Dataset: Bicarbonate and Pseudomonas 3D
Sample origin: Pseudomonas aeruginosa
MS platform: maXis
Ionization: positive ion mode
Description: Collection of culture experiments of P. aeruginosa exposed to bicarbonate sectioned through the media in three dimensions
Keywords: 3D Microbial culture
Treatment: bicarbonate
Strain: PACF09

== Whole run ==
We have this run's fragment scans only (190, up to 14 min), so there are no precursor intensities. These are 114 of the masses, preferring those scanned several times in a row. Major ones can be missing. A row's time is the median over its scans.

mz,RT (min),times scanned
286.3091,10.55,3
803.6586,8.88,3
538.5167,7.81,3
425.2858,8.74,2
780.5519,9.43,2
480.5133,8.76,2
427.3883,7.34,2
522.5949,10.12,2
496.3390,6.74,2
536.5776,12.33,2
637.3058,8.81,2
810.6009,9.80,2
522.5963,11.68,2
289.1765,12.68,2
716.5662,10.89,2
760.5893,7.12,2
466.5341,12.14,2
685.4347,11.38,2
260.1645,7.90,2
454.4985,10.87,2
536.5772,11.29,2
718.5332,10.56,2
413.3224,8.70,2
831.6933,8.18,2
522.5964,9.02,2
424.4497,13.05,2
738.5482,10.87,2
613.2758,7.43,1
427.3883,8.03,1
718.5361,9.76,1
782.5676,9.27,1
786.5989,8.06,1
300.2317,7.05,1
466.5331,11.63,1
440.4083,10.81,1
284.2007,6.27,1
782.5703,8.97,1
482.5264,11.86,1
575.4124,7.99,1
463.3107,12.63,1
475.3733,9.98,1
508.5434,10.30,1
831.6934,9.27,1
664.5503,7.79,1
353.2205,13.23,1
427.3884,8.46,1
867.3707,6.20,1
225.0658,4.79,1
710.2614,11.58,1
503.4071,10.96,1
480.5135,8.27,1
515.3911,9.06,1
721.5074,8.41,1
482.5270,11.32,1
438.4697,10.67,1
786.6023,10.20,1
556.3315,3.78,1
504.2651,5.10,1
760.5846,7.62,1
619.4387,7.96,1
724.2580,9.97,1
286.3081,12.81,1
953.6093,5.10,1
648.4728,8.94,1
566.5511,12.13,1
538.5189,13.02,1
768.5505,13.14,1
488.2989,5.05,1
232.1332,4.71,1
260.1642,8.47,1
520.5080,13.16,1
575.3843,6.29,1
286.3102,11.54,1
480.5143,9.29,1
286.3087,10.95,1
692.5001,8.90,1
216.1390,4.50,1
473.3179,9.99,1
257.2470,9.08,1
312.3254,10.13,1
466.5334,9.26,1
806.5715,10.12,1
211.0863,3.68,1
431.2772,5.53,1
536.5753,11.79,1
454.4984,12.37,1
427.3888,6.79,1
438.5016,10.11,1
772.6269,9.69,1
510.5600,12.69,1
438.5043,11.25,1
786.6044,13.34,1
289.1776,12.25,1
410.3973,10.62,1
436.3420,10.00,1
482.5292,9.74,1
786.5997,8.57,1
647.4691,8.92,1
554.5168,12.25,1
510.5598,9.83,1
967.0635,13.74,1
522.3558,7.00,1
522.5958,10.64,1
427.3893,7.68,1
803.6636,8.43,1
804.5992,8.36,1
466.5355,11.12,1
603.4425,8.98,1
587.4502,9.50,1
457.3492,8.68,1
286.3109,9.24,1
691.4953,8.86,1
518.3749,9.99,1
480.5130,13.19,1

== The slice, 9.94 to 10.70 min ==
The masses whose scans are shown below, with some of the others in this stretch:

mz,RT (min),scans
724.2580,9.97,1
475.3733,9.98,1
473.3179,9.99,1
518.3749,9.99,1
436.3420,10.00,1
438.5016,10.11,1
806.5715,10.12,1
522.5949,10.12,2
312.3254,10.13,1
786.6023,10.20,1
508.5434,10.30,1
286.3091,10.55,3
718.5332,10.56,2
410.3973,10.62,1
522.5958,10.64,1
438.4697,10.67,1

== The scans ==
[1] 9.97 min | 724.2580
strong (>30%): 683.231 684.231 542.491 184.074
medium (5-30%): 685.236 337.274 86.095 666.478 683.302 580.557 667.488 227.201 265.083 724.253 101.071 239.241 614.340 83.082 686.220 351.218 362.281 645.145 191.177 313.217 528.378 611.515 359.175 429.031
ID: Fragments with one fitting formula: 101.071 C4H9N2O+, 86.095 C5H12N+.

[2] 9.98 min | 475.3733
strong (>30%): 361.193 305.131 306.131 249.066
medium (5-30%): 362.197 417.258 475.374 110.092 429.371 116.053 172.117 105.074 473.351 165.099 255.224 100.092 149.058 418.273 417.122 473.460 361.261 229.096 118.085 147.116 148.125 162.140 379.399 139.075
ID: Fragments with one fitting formula: 118.085 C5H12NO2+.

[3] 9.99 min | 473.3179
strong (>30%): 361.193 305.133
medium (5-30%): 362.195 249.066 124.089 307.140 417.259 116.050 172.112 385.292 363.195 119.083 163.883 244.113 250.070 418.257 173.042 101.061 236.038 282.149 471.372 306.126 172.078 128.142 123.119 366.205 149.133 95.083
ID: Composition C29H46O3P+; not identified further. A better scan would help confirm this.

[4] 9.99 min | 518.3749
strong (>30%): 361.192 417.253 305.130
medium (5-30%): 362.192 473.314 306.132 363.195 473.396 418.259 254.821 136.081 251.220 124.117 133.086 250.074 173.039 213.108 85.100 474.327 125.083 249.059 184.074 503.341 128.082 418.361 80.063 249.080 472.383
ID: Losses from the precursor: C2H7N to 473.314. Fragments with one fitting formula: 85.100 C6H13+.

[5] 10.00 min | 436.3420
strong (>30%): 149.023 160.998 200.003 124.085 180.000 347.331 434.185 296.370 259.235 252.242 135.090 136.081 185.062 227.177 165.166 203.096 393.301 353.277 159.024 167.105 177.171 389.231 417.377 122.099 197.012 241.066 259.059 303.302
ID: Assigned ions: 347.331 C24H43O+, 149.023 C8H5O3+. Best ion formula, uncertain: C26H46NO4+. Much of the strong signal is not assigned to this ion.

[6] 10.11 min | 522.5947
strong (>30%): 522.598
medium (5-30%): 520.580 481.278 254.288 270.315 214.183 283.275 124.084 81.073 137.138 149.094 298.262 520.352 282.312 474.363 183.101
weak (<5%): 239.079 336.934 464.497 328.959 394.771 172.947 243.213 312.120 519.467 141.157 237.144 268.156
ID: Best ion formula, uncertain: C36H76N+. A better scan would help confirm this.

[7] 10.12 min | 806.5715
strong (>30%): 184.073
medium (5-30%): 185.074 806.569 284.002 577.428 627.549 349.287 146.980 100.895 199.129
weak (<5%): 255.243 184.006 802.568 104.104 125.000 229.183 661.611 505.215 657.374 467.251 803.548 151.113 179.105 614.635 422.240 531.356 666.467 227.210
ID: Peaks explained: 184.073 C5H15NO4P+, 125.000 C2H6O4P+. Likely the lipid PC 38:6 (C46H80NO8P, [M+H]+). Confidence 0.74.

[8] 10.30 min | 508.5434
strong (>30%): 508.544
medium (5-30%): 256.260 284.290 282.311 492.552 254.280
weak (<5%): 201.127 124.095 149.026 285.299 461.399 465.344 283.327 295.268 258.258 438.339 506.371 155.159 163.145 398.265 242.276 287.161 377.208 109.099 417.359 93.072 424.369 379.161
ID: Best ion formula, uncertain: C34H70NO+. A better scan would help confirm this.

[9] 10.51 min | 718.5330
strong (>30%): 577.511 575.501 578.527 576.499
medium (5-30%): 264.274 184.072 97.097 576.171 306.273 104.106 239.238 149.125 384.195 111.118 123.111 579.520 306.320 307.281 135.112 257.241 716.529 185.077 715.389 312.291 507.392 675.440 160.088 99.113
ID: Best ion formula, uncertain: C39H77NO8P+. Confidence 0.88. Class: Glycerophospholipids. A better scan would help confirm this.

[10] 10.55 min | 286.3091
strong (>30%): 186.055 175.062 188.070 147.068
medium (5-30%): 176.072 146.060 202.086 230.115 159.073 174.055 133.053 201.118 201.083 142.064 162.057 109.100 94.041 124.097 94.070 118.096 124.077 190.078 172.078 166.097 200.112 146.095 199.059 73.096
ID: Not annotated.

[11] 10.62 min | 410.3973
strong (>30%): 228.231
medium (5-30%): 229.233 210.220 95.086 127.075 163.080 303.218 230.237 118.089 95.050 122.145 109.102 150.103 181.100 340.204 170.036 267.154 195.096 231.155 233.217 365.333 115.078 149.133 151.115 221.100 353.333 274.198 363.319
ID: Composition C26H52NO2+; not identified further. A better scan would help confirm this. Confidence 0.92.

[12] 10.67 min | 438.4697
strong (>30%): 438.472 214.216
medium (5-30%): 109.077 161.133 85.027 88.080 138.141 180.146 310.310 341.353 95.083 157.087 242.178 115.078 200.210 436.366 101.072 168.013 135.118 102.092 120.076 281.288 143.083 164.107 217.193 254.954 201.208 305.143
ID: Fragments with one fitting formula: 161.133 C12H17+, 135.118 C10H15+, 109.077 C6H9N2+, 102.092 C5H12NO+.

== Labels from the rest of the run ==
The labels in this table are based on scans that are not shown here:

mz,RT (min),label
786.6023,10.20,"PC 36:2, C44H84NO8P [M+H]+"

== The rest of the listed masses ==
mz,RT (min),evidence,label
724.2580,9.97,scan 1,not assigned
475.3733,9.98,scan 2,not assigned
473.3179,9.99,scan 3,probably C29H46O3P+
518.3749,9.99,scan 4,not assigned
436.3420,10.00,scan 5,tentatively C26H46NO4+ (the spectrum may be mixed)
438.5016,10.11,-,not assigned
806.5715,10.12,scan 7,"likely PC 38:6, C46H80NO8P [M+H]+"
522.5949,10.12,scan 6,tentatively C36H76N+
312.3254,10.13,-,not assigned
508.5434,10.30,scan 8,tentatively C34H70NO+
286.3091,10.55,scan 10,not assigned
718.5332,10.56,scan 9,tentatively C39H77NO8P+
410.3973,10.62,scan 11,probably C26H52NO2+
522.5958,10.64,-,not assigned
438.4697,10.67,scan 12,not assigned